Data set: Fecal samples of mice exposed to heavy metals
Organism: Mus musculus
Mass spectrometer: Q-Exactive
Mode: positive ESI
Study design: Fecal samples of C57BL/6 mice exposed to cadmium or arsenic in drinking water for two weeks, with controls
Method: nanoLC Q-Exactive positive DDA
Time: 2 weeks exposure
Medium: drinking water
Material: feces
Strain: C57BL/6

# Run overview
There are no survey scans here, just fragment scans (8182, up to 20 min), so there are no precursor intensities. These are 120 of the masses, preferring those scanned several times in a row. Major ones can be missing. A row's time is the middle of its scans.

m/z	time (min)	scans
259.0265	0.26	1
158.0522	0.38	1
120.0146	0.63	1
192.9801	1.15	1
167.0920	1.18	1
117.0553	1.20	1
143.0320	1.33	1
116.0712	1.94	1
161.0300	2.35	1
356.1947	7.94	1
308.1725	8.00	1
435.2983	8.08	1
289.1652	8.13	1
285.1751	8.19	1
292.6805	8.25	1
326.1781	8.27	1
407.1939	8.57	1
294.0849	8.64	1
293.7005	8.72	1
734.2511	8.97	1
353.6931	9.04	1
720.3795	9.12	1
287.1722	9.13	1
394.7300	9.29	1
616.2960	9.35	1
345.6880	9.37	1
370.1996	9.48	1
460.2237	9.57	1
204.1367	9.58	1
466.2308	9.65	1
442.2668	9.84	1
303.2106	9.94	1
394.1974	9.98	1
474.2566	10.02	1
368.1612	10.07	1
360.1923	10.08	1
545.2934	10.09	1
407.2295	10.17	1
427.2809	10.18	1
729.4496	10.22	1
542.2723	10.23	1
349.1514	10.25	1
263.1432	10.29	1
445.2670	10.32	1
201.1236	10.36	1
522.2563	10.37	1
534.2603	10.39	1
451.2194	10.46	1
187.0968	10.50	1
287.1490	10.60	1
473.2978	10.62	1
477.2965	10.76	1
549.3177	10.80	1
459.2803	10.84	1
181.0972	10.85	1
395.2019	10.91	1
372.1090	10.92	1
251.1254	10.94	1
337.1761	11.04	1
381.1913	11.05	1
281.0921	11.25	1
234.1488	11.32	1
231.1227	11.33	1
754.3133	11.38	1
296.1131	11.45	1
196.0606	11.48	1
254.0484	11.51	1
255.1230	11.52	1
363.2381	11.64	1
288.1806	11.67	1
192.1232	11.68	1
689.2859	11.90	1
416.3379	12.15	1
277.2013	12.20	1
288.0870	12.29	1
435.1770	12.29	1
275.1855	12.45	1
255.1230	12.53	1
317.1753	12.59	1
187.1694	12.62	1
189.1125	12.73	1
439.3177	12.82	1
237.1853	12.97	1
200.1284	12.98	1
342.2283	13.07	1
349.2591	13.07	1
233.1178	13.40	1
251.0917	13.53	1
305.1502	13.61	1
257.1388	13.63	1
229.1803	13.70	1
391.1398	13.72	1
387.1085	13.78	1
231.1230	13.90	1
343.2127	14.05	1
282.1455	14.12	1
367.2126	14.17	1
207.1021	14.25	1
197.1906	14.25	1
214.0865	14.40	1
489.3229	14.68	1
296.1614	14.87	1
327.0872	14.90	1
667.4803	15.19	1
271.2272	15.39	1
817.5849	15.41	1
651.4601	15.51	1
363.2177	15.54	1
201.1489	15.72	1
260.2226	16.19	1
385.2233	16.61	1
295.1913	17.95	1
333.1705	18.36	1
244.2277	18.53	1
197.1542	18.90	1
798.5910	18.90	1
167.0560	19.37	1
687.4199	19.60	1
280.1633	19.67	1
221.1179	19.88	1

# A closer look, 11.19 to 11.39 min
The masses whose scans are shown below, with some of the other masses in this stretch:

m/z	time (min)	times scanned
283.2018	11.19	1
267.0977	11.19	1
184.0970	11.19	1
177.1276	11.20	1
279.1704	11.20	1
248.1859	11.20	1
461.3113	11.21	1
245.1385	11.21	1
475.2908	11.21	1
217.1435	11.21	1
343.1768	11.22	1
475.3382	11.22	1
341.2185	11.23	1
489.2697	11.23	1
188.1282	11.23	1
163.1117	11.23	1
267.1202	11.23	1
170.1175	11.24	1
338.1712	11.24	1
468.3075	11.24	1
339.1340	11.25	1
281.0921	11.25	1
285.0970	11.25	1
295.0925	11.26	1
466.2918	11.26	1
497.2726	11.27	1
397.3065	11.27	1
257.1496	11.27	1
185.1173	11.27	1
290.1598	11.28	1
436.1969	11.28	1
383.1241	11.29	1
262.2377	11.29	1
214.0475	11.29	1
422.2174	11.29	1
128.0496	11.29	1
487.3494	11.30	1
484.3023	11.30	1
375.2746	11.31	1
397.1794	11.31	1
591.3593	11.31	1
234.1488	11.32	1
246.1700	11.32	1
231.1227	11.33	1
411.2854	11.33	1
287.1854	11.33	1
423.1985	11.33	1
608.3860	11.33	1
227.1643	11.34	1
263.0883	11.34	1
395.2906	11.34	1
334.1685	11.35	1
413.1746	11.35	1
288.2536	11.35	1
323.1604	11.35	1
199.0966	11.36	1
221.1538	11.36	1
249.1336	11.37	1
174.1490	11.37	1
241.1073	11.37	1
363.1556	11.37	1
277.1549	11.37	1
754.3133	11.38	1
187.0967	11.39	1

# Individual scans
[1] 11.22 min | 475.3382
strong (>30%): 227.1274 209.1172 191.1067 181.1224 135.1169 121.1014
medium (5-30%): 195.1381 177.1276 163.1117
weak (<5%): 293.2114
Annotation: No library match. Formula: undetermined. By mass alone: 135.1169 C10H15+, 121.1014 C9H13+.

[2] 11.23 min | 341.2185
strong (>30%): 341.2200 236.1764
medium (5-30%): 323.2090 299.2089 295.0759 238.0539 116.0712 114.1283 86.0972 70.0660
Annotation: C16H29N4O4+; most likely C16H28N4O4 as [M+H]+. No structure assigned. (p = 0.89). Class: Carboxylic acids and derivatives.
Peak formulas, by exact mass: 70.0660 C4H8N+ | 86.0972 C5H12N+ | 114.1283 C7H16N+ | 116.0712 C5H10NO2+ | 236.1764 C13H22N3O+ | 299.2089 C14H27N4O3+ (C2H2O lost) | 323.2090 C16H27N4O3+ (H2O lost) | 341.2200 precursor

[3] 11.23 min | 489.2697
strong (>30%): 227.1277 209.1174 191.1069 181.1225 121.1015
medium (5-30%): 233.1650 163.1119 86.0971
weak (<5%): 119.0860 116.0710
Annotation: Tentative composition C24H41O10+. (p = 0.83).
Peak formulas, by exact mass: 121.1015 C9H13+ | 163.1119 C11H15O+ | 181.1225 C11H17O2+ | 191.1069 C12H15O2+ | 209.1174 C12H17O3+

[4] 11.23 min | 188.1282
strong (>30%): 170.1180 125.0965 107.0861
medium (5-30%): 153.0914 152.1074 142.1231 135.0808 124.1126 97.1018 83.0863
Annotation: Tentatively 9-amino-9-oxononanoic acid, NC(=O)CCCCCCCC(=O)O (C9H17NO3, [M+H]+). (p = 0.53). Class: Fatty Acyls.
Possible structures for C9H17NO3 [M+H]+ (probability): 9-amino-9-oxononanoic acid, NC(=O)CCCCCCCC(=O)O: 0.53 | 8-amino-7-oxononanoic acid, CC(N)C(=O)CCCCCC(=O)O: 0.07 | 8-amino-2-methyl-8-oxooctanoic acid, CC(CCCCCC(N)=O)C(=O)O: 0.05 | something else: 0.35
Peak formulas, by exact mass: 83.0863 C6H11+ | 97.1018 C7H13+ (C2H5NO3 lost) | 107.0861 C8H11+ | 124.1126 C8H14N+ (CH2O2 + H2O lost) | 125.0965 C8H13O+ (CH5NO2 lost) | 135.0808 C9H11O+ (2 H2O + NH3 lost) | 142.1231 C8H16NO+ (CH2O2 lost) | 152.1074 C9H14NO+ (2 H2O lost) | 153.0914 C9H13O2+ (H2O + NH3 lost) | 170.1180 C9H16NO2+ (H2O lost)

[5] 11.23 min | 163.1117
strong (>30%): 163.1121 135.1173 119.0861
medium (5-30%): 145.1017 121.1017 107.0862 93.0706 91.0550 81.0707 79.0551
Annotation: The ion is C11H15O+. (p = 1.00).
Peak formulas, by exact mass: 79.0551 C6H7+ (C5H8O lost) | 81.0707 C6H9+ (C5H6O lost) | 91.0550 C7H7+ (C4H8O lost) | 93.0706 C7H9+ (C4H6O lost) | 107.0862 C8H11+ (C3H4O lost) | 119.0861 C9H11+ (C2H4O lost) | 121.1017 C9H13+ (C2H2O lost) | 135.1173 C10H15+ (CO lost) | 145.1017 C11H13+ (H2O lost) | 163.1121 precursor

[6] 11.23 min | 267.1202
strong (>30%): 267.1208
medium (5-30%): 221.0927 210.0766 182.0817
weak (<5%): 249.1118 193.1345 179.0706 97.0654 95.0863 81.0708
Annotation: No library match. Formula: undetermined. By mass alone: 97.0654 C6H9O+.

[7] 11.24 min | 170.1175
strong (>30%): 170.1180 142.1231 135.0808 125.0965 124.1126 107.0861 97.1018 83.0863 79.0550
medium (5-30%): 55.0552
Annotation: Appears at about the same time as scan 4, and the two masses fit one molecule, C9H17NO3, as [M+H]+ there and [M+H-H2O]+ here. So this ion is probably C9H16NO2+.
Peak formulas, by exact mass: 55.0552 C4H7+ | 79.0550 C6H7+ (C3H9NO2 lost) | 83.0863 C6H11+ (C3H5NO2 lost) | 97.1018 C7H13+ (C2H3NO2 lost) | 107.0861 C8H11+ (CH5NO2 lost) | 124.1126 C8H14N+ (CH2O2 lost) | 125.0965 C8H13O+ (CH3NO lost) | 135.0808 C9H11O+ (H2O + NH3 lost) | 142.1231 C8H16NO+ (CO lost) | 170.1180 precursor

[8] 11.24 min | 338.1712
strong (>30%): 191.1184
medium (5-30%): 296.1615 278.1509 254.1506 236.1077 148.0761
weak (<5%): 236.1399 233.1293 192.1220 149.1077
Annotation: The ion is C16H24N3O5+. (p = 0.94). Class: Carboxylic acids and derivatives.
Peak formulas, by exact mass: 148.0761 C9H10NO+ | 191.1184 C11H15N2O+ | 254.1506 C12H20N3O3+ (C4H4O2 lost) | 278.1509 C14H20N3O3+ (C2H4O2 lost) | 296.1615 C14H22N3O4+ (C2H2O lost)

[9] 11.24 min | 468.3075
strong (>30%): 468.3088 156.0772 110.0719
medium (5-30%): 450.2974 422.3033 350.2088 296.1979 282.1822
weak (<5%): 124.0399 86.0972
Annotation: C24H42N3O6+; most likely C24H41N3O6 as [M+H]+. No structure assigned. (p = 0.93). Class: Carboxylic acids and derivatives.
Peak formulas, by exact mass: 110.0719 C5H8N3+ | 124.0399 C6H6NO2+ | 156.0772 C6H10N3O2+ | 282.1822 C14H24N3O3+ | 296.1979 C15H26N3O3+ | 350.2088 C18H28N3O4+ | 422.3033 C23H40N3O4+ (CH2O2 lost) | 450.2974 C24H40N3O5+ (H2O lost) | 468.3088 precursor

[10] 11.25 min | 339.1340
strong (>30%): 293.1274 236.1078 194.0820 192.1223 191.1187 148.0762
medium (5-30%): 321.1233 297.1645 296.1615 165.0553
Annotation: C19H19N2O4+; most likely C19H18N2O4 as [M+H]+. No structure assigned. (p = 0.80).
Possible structures for C19H18N2O4 [M+H]+ (probability): O=C(CNC(Cc1ccc(O)cc1)C(=O)O)c1c[nH]c2ccccc12 (in silico): 0.11 | something else: 0.89
Peak formulas, by exact mass: 148.0762 C9H10NO+ | 165.0553 C9H9O3+ | 191.1187 C11H15N2O+ | 194.0820 C10H12NO3+ | 236.1078 C16H14NO+

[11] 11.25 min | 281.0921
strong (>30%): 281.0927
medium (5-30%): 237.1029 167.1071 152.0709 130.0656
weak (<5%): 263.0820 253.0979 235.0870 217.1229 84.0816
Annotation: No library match. Tentative formulas, best first: C16H13N2O3+, score 0.83. Top candidate: [M+H]+ of C16H12N2O3. Assuming C16H13N2O3+: fragment formulas: 263.0820 C16H11N2O2+, 253.0979 C15H13N2O2+, 237.1029 C15H13N2O+, 235.0870 C15H11N2O+, 130.0656 C9H8N+. Losses from the precursor: H2O to 263.0820, CO to 253.0979, CO2 to 237.1029, CH2O2 to 235.0870.

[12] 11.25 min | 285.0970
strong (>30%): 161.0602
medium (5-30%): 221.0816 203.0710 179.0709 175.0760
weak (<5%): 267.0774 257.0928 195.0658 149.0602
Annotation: The ion is C13H17O7+. (p = 0.96).
Peak formulas, by exact mass: 161.0602 C10H9O2+ | 175.0760 C11H11O2+ | 179.0709 C10H11O3+ | 203.0710 C12H11O3+ | 221.0816 C12H13O4+ (CH2O2 + H2O lost)

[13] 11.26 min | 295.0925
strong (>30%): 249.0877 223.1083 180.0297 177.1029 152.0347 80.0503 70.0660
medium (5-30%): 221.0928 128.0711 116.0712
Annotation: C13H15N2O6+; most likely C13H14N2O6 as [M+H]+. No structure assigned. (p = 0.78). Class: Carboxylic acids and derivatives.
Peak formulas, by exact mass: 70.0660 C4H8N+ | 80.0503 C5H6N+ | 116.0712 C5H10NO2+ | 128.0711 C6H10NO2+ | 152.0347 C7H6NO3+ | 177.1029 C10H13N2O+ | 180.0297 C8H6NO4+ | 221.0928 C11H13N2O3+ (C2H2O3 lost) | 223.1083 C11H15N2O3+ (C2O3 lost) | 249.0877 C12H13N2O4+ (CH2O2 lost)

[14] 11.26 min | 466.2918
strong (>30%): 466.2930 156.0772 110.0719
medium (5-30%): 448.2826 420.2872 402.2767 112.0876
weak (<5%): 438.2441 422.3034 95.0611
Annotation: Tentative composition C24H40N3O6+. A better scan would help confirm this. (p = 0.74).
Peak formulas, by exact mass: 95.0611 C5H7N2+ | 110.0719 C5H8N3+ | 112.0876 C5H10N3+ | 156.0772 C6H10N3O2+ | 402.2767 C23H36N3O3+ (CH2O2 + H2O lost) | 420.2872 C23H38N3O4+ (CH2O2 lost) | 422.3034 C23H40N3O4+ (CO2 lost) | 448.2826 C24H38N3O5+ (H2O lost) | 466.2930 precursor

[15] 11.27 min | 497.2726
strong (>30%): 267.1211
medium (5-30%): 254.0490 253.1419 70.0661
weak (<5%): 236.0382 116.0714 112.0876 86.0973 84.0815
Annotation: Tentative composition C22H37N6O7+. The call may need more than this one scan. (p = 0.54).
Possible structures for C22H36N6O7 [M+H]+ (probability): CCC(C)C(NC(=O)C1CCCN1C(=O)CN)C(=O)N1CCCC1C(=O)NC(CC(N)=O)C(=O)O: 0.10 | something else: 0.90
Peak formulas, by exact mass: 70.0661 C4H8N+

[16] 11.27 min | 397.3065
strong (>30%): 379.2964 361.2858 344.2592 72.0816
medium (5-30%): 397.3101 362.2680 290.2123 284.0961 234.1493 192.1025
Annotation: C22H41N2O4+; most likely C22H40N2O4 as [M+H]+. No structure assigned. (p = 0.85).
Peak formulas, by exact mass: 72.0816 C4H10N+ | 192.1025 C11H14NO2+ | 344.2592 C22H34NO2+ (2 H2O + NH3 lost) | 361.2858 C22H37N2O2+ (2 H2O lost) | 379.2964 C22H39N2O3+ (H2O lost) | 397.3101 precursor

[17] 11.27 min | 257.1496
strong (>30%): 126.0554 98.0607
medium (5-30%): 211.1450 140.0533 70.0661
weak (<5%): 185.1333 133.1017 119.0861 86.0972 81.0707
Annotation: C12H21N2O4+; most likely C12H20N2O4 as [M+H]+. No structure assigned. (p = 0.88). Class: Carboxylic acids and derivatives.
Possible structures for C12H20N2O4 [M+H]+ (probability): CCC(C)C(NC(=O)CN1CCCC1=O)C(=O)O: 0.16 | CCC(C)C(NC(=O)C1CCCN1C=O)C(=O)O (in silico): 0.12 | something else: 0.72
Peak formulas, by exact mass: 70.0661 C4H8N+ | 86.0972 C5H12N+ | 98.0607 C5H8NO+ | 126.0554 C6H8NO2+ | 211.1450 C11H19N2O2+ (CH2O2 lost)

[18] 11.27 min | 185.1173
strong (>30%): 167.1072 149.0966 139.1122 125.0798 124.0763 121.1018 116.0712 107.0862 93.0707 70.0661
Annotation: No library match. Formula: undetermined. Losses from the precursor: H2O to 167.1072, 2 H2O to 149.0966, CH2O2 to 139.1122, CH2O2 + H2O to 121.1018. By mass alone: 124.0763 C7H10NO+, 121.1018 C9H13+, 116.0712 C5H10NO2+, 107.0862 C8H11+, 93.0707 C7H9+.

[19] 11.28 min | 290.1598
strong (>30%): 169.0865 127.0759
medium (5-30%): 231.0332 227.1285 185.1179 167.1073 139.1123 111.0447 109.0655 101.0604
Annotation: C13H24NO6+; most likely C13H20O6 as [M+NH4]+. No structure assigned. (p = 0.89).
Peak formulas, by exact mass: 101.0604 C5H9O2+ | 109.0655 C7H9O+ | 111.0447 C6H7O2+ | 127.0759 C7H11O2+ | 139.1123 C9H15O+ | 167.1073 C10H15O2+ | 169.0865 C9H13O3+ | 185.1179 C10H17O3+ | 227.1285 C12H19O4+ (CH5NO2 lost)

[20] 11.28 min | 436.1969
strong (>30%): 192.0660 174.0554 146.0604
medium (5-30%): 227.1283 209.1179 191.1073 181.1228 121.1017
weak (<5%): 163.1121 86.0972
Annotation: Tentative composition C22H30NO8+. (p = 0.63).
Peak formulas, by exact mass: 121.1017 C9H13+ | 146.0604 C9H8NO+ | 163.1121 C11H15O+ | 174.0554 C10H8NO2+ | 181.1228 C11H17O2+ | 191.1073 C12H15O2+ | 192.0660 C10H10NO3+ | 209.1179 C12H17O3+ | 227.1283 C12H19O4+

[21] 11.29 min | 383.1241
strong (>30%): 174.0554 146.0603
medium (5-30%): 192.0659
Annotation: The ion is C20H19N2O6+. (p = 0.94). Class: Indoles and derivatives.
Peak formulas, by exact mass: 146.0603 C9H8NO+ | 174.0554 C10H8NO2+ | 192.0659 C10H10NO3+

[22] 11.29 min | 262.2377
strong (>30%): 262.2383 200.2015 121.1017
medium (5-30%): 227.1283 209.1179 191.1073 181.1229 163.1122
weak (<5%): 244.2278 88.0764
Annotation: [M+H]+ of C14H31NO3; a weak lead is 2-[2-(2-hydroxyethoxy)ethyl-octylamino]ethanol, CCCCCCCCN(CCO)CCOCCO or something close to it.

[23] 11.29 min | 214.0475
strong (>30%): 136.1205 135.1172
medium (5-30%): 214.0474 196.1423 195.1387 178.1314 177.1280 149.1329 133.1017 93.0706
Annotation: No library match. Formula: undetermined.

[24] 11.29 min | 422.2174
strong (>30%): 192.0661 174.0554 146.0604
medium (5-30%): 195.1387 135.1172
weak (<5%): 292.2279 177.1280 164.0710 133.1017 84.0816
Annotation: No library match. Tentative formulas, best first: C22H32NO7+, score 0.48. By mass alone: 135.1172 C10H15+.

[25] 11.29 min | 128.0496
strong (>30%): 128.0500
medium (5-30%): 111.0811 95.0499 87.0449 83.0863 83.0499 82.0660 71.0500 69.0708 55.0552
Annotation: Tentative composition C9H6N+. The call may need more than this one scan.

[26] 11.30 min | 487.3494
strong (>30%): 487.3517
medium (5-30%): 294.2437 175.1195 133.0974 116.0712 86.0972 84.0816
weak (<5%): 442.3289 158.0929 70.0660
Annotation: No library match. Tentative formulas, best first: C24H47N4O6+, score 0.41. Losses from the precursor: CH3NO to 442.3289. By mass alone: 158.0929 C6H12N3O2+, 133.0974 C5H13N2O2+, 116.0712 C5H10NO2+, 86.0972 C5H12N+, 84.0816 C5H10N+, 70.0660 C4H8N+. Commonly read as 86.0972 (leucine or isoleucine immonium), 84.0816 (lysine or pipecolate immonium), 70.0660 (proline immonium), though other structures fit.

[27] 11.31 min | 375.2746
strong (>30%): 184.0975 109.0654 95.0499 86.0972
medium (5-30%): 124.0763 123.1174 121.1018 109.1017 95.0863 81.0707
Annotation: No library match. Formula: undetermined. By mass alone: 124.0763 C7H10NO+, 123.1174 C9H15+, 121.1018 C9H13+, 109.1017 C8H13+, 109.0654 C7H9O+, 95.0863 C7H11+, 95.0499 C6H7O+, 86.0972 C5H12N+, 81.0707 C6H9+. Commonly read as 86.0972 (leucine or isoleucine immonium), though other structures fit.

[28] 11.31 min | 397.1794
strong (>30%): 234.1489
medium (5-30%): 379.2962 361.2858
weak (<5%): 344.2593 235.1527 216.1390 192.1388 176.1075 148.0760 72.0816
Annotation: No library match. Tentative formulas, best first: C22H26ClN4O+, score 0.19.

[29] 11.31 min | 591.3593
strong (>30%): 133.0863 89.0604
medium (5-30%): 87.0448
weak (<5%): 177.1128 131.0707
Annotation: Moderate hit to HO-PEG13-OH, OCCOCCOCCOCCOCCOCCOCCOCCOCCOCCOCCOCCOCCO; C26H54O14 as [M+H]+. The formula is firmer than the structure.
Peak formulas, by exact mass: 87.0448 C4H7O2+ | 89.0604 C4H9O2+ | 131.0707 C6H11O3+ | 133.0863 C6H13O3+ | 177.1128 C8H17O4+

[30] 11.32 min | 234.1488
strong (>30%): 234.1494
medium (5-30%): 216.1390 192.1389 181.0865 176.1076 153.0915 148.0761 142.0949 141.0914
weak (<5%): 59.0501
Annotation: The ion is C14H20NO2+. (p = 0.97).
Peak formulas, by exact mass: 59.0501 C3H7O+ | 141.0914 C8H13O2+ (C6H7N lost) | 148.0761 C9H10NO+ (C5H10O lost) | 153.0915 C9H13O2+ (C5H7N lost) | 176.1076 C11H14NO+ (C3H6O lost) | 192.1389 C12H18NO+ (C2H2O lost) | 216.1390 C14H18NO+ (H2O lost) | 234.1494 precursor

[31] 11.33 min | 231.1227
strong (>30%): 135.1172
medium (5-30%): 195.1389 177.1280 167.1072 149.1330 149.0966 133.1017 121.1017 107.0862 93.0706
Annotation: C11H19O5+; most likely C11H18O5 as [M+H]+. No structure assigned. (p = 0.72).
Peak formulas, by exact mass: 93.0706 C7H9+ | 107.0862 C8H11+ | 121.1017 C9H13+ | 133.1017 C10H13+ | 135.1172 C10H15+ (CH4O5 lost) | 149.0966 C10H13O+ | 167.1072 C10H15O2+ (CH2O2 + H2O lost)

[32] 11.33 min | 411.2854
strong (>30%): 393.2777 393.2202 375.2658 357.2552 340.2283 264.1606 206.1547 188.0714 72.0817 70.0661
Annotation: C22H39N2O5+; most likely C22H38N2O5 as [M+H]+. No structure assigned. (p = 0.78).
Peak formulas, by exact mass: 70.0661 C4H8N+ | 72.0817 C4H10N+ | 188.0714 C11H10NO2+ | 206.1547 C13H20NO+ | 264.1606 C15H22NO3+ | 340.2283 C22H30NO2+ | 357.2552 C22H33N2O2+ (3 H2O lost) | 375.2658 C22H35N2O3+ (2 H2O lost) | 393.2777 C22H37N2O4+ (H2O lost)

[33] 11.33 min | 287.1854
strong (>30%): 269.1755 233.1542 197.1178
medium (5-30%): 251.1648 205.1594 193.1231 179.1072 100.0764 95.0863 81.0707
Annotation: C15H27O5+; most likely C15H26O5 as [M+H]+. No structure assigned. (p = 0.92).
Peak formulas, by exact mass: 81.0707 C6H9+ | 95.0863 C7H11+ | 193.1231 C12H17O2+ | 197.1178 C11H17O3+ (C4H10O2 lost) | 205.1594 C14H21O+ | 233.1542 C15H21O2+ (3 H2O lost) | 251.1648 C15H23O3+ (2 H2O lost) | 269.1755 C15H25O4+ (H2O lost)

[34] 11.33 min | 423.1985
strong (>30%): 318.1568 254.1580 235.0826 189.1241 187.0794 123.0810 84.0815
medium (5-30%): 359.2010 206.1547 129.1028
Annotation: C18H35N2O5S2+; most likely C18H34N2O5S2 as [M+H]+. No structure assigned. (p = 0.80). Class: Carboxylic acids and derivatives.
Peak formulas, by exact mass: 84.0815 C5H10N+ | 123.0810 C8H11O+ | 129.1028 C6H13N2O+ | 187.0794 C9H15O2S+ | 189.1241 C8H17N2O3+ | 206.1547 C13H20NO+ | 235.0826 C10H19O2S2+ | 254.1580 C14H24NOS+ | 318.1568 C15H28NO2S2+ | 359.2010 C17H31N2O4S+ (CH4OS lost)

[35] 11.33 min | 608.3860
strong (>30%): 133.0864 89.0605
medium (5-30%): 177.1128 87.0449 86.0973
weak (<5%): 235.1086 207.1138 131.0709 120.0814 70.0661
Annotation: Comes out with scan 29, and the two masses fit one molecule, C26H54O14, as [M+H]+ there and [M+NH4]+ here. The ion is then C26H58NO14+.
Peak formulas, by exact mass: 87.0449 C4H7O2+ | 89.0605 C4H9O2+ | 133.0864 C6H13O3+ | 177.1128 C8H17O4+

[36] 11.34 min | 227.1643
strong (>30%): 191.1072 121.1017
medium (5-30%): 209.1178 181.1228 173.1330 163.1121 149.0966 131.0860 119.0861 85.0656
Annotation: C13H23O3+; most likely C13H22O3 as [M+H]+. No structure assigned. (p = 0.97).
Peak formulas, by exact mass: 85.0656 C5H9O+ | 119.0861 C9H11+ | 121.1017 C9H13+ | 131.0860 C10H11+ | 149.0966 C10H13O+ | 163.1121 C11H15O+ | 173.1330 C13H17+ (3 H2O lost) | 181.1228 C11H17O2+ (C2H6O lost)

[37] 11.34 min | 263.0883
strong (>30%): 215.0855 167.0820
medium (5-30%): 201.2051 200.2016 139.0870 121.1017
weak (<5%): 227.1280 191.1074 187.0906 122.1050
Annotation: [M+H]+ of C10H18N2O2S2; a weak lead is 3,6-bis(2-methylsulfanylethyl)piperazine-2,5-dione, CSCCC1NC(=O)C(CCSC)NC1=O or something close to it. (p = 0.50).
Possible structures for C10H18N2O2S2 [M+H]+ (probability): 3,6-bis(2-methylsulfanylethyl)piperazine-2,5-dione, CSCCC1NC(=O)C(CCSC)NC1=O: 0.30 | something else: 0.70
Peak formulas, by exact mass: 121.1017 C9H13+ | 139.0870 C7H11N2O+ | 167.0820 C8H11N2O2+ | 187.0906 C8H15N2OS+ (C2H4OS lost) | 215.0855 C9H15N2O2S+ (CH4S lost)

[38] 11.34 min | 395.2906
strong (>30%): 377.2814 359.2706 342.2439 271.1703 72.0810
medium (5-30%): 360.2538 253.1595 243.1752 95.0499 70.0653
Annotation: C22H39N2O4+; most likely C22H38N2O4 as [M+H]+. No structure assigned. A better scan would help confirm this. (p = 0.70).
Peak formulas, by exact mass: 70.0653 C4H8N+ | 72.0810 C4H10N+ | 95.0499 C6H7O+ | 342.2439 C22H32NO2+ (2 H2O + NH3 lost) | 359.2706 C22H35N2O2+ (2 H2O lost) | 360.2538 C22H34NO3+ (H2O + NH3 lost) | 377.2814 C22H37N2O3+ (H2O lost)

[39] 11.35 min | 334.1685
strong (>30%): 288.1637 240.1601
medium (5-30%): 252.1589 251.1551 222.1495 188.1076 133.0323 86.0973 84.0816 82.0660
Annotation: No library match. Tentative formulas, best first: C15H28NO5S+, score 0.40. Losses from the precursor: CH2O2 to 288.1637. By mass alone: 86.0973 C5H12N+, 84.0816 C5H10N+, 82.0660 C5H8N+. Commonly read as 84.0816 (lysine or pipecolate immonium), though other structures fit.

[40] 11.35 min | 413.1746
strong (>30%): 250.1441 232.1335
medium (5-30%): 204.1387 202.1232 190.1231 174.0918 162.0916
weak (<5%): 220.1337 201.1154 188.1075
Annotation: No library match. Tentative formulas, best first: C19H29N2O6S+, score 0.56; C22H26ClN4O2+, score 0.18. Top candidate: [M+H]+ of C19H28N2O6S. Assuming C19H29N2O6S+: assigned product ions: 250.1441 C14H20NO3+, 232.1335 C14H18NO2+, 204.1387 C13H18NO+, 202.1232 C13H16NO+, 190.1231 C12H16NO+, 174.0918 C11H12NO+, 162.0916 C10H12NO+.

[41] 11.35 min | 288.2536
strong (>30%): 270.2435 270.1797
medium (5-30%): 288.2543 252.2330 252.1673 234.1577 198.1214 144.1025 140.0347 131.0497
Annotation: C16H34NO3+; most likely C16H33NO3 as [M+H]+. No structure assigned. (p = 0.80).
Possible structures (probability): 3-hydroxy-N-(2-hydroxyethyl)tetradecanamide, CCCCCCCCCCCC(O)CC(=O)NCCO as [M+H]+ (in silico): 0.11 | 2-(hydroxymethyl)-5-undecylpyrrolidine-3,4-diol, CCCCCCCCCCCC1NC(CO)C(O)C1O as [M+H]+: 0.06 | 16-oxohexadecanoic acid, O=CCCCCCCCCCCCCCCC(=O)O as [M+NH4]+: 0.04 | something else: 0.79
Peak formulas, by exact mass: 144.1025 C7H14NO2+ | 252.2330 C16H30NO+ (2 H2O lost) | 270.2435 C16H32NO2+ (H2O lost) | 288.2543 precursor

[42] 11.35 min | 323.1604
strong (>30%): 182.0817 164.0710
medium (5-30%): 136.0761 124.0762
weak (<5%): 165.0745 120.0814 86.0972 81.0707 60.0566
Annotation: Tentative composition C16H23N2O5+. (p = 0.51).
Peak formulas, by exact mass: 124.0762 C7H10NO+ | 136.0761 C8H10NO+ | 164.0710 C9H10NO2+ | 182.0817 C9H12NO3+

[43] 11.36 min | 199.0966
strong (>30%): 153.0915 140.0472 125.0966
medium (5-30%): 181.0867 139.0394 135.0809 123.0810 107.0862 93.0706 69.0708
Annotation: C10H15O4+; most likely C10H14O4 as [M+H]+. No structure assigned. (p = 0.88).
Peak formulas, by exact mass: 69.0708 C5H9+ | 93.0706 C7H9+ | 107.0862 C8H11+ (C2H4O4 lost) | 123.0810 C8H11O+ (C2H4O3 lost) | 125.0966 C8H13O+ (C2H2O3 lost) | 135.0809 C9H11O+ (CH2O2 + H2O lost) | 139.0394 C7H7O3+ (C3H8O lost) | 140.0472 C7H8O3+• | 153.0915 C9H13O2+ (CH2O2 lost) | 181.0867 C10H13O3+ (H2O lost)

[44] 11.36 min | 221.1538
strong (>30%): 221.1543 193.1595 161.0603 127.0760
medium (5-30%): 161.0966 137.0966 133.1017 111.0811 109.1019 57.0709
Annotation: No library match. Formula: undetermined. Losses from the precursor: CO to 193.1595. By mass alone: 133.1017 C10H13+, 127.0760 C7H11O2+, 111.0811 C7H11O+, 109.1019 C8H13+, 57.0709 C4H9+.

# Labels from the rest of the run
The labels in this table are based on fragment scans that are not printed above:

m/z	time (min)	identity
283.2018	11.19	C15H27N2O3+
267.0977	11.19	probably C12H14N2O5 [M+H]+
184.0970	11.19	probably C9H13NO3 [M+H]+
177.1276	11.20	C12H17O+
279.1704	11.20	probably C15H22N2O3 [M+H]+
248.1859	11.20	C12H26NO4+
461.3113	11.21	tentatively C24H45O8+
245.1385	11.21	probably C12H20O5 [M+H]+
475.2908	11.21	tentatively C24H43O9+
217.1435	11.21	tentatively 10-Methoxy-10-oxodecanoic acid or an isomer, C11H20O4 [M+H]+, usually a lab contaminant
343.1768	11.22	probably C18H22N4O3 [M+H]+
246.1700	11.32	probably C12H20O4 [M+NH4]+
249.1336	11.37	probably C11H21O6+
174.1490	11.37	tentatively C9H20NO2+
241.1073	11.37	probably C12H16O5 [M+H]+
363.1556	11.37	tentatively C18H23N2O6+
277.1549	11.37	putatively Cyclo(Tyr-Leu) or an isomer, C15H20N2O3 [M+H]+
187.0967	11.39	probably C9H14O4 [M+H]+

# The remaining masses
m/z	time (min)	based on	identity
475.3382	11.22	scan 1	unknown
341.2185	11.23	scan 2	probably C16H28N4O4 [M+H]+
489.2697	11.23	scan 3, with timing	probably [2M+H]+ of the molecule that gives 245.1385 (C12H20O5)
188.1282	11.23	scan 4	tentatively 9-amino-9-oxononanoic acid, C9H17NO3 [M+H]+
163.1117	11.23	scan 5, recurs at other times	C11H15O+ (perhaps background, or a peak's tail)
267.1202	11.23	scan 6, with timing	probably [M+Na]+ of the molecule that gives 245.1385 (C12H20O5)
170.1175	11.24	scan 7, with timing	probably [M+H-H2O]+ of the molecule that gives 188.1282 (tentatively 9-amino-9-oxononanoic acid)
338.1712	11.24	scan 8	C16H24N3O5+
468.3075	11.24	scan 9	probably C24H41N3O6 [M+H]+
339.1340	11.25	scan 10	probably C19H18N2O4 [M+H]+
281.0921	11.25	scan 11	unknown
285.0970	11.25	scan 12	C13H17O7+
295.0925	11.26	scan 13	probably C13H14N2O6 [M+H]+
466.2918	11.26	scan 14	tentatively C24H40N3O6+
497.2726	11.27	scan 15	tentatively C22H37N6O7+
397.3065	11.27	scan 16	probably C22H40N2O4 [M+H]+
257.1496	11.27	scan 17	probably C12H20N2O4 [M+H]+
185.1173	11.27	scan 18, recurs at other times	unknown (perhaps background, or a peak's tail)
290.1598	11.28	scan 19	probably C13H20O6 [M+NH4]+
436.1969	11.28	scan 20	tentatively C22H30NO8+
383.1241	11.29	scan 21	C20H19N2O6+
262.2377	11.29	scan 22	tentatively 2-[2-(2-hydroxyethoxy)ethyl-octylamino]ethanol or an isomer, C14H31NO3 [M+H]+, usually a lab contaminant
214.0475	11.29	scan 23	unknown
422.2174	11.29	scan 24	unknown
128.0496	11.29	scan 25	tentatively C9H6N+
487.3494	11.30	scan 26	unknown
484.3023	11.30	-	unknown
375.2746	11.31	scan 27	unknown
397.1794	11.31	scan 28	unknown
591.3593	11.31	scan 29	tentatively HO-PEG13-OH or an isomer, C26H54O14 [M+H]+, usually a lab contaminant
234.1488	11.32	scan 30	C14H20NO2+
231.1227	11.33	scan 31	probably C11H18O5 [M+H]+
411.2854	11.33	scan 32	probably C22H38N2O5 [M+H]+
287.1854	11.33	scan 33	probably C15H26O5 [M+H]+
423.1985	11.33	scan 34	probably C18H34N2O5S2 [M+H]+
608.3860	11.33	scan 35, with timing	probably [M+NH4]+ of the molecule that gives 591.3593 (tentatively HO-PEG13-OH or an isomer), usually a lab contaminant
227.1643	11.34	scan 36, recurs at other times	probably C13H22O3 [M+H]+ (perhaps background, or a peak's tail)
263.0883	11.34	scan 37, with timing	tentatively 3,6-bis(2-methylsulfanylethyl)piperazine-2,5-dione or an isomer, C10H18N2O2S2 [M+H]+, though it may just be [M+Na]+ of the molecule that gives 241.1073 (C12H16O5)
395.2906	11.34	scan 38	probably C22H38N2O4 [M+H]+
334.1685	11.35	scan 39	unknown
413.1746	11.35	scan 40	unknown
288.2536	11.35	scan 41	probably C16H33NO3 [M+H]+
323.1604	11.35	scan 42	tentatively C16H23N2O5+
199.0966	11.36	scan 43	probably C10H14O4 [M+H]+
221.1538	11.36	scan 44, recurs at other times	unknown (perhaps background, or a peak's tail)
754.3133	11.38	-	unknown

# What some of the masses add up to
- At 11.21 min, 3 masses probably come from one molecule, C12H20O5: 245.1385 [M+H]+, 267.1202 [M+Na]+ and 489.2697 [2M+H]+.
- At 11.23 min, 2 masses probably come from one molecule, tentatively 9-amino-9-oxononanoic acid (C9H17NO3): 188.1282 [M+H]+ and 170.1175 [M+H-H2O]+.
- At 11.31 min, 2 masses probably come from one molecule, tentatively HO-PEG13-OH or an isomer (C26H54O14), usually a lab contaminant: 591.3593 [M+H]+ and 608.3860 [M+NH4]+.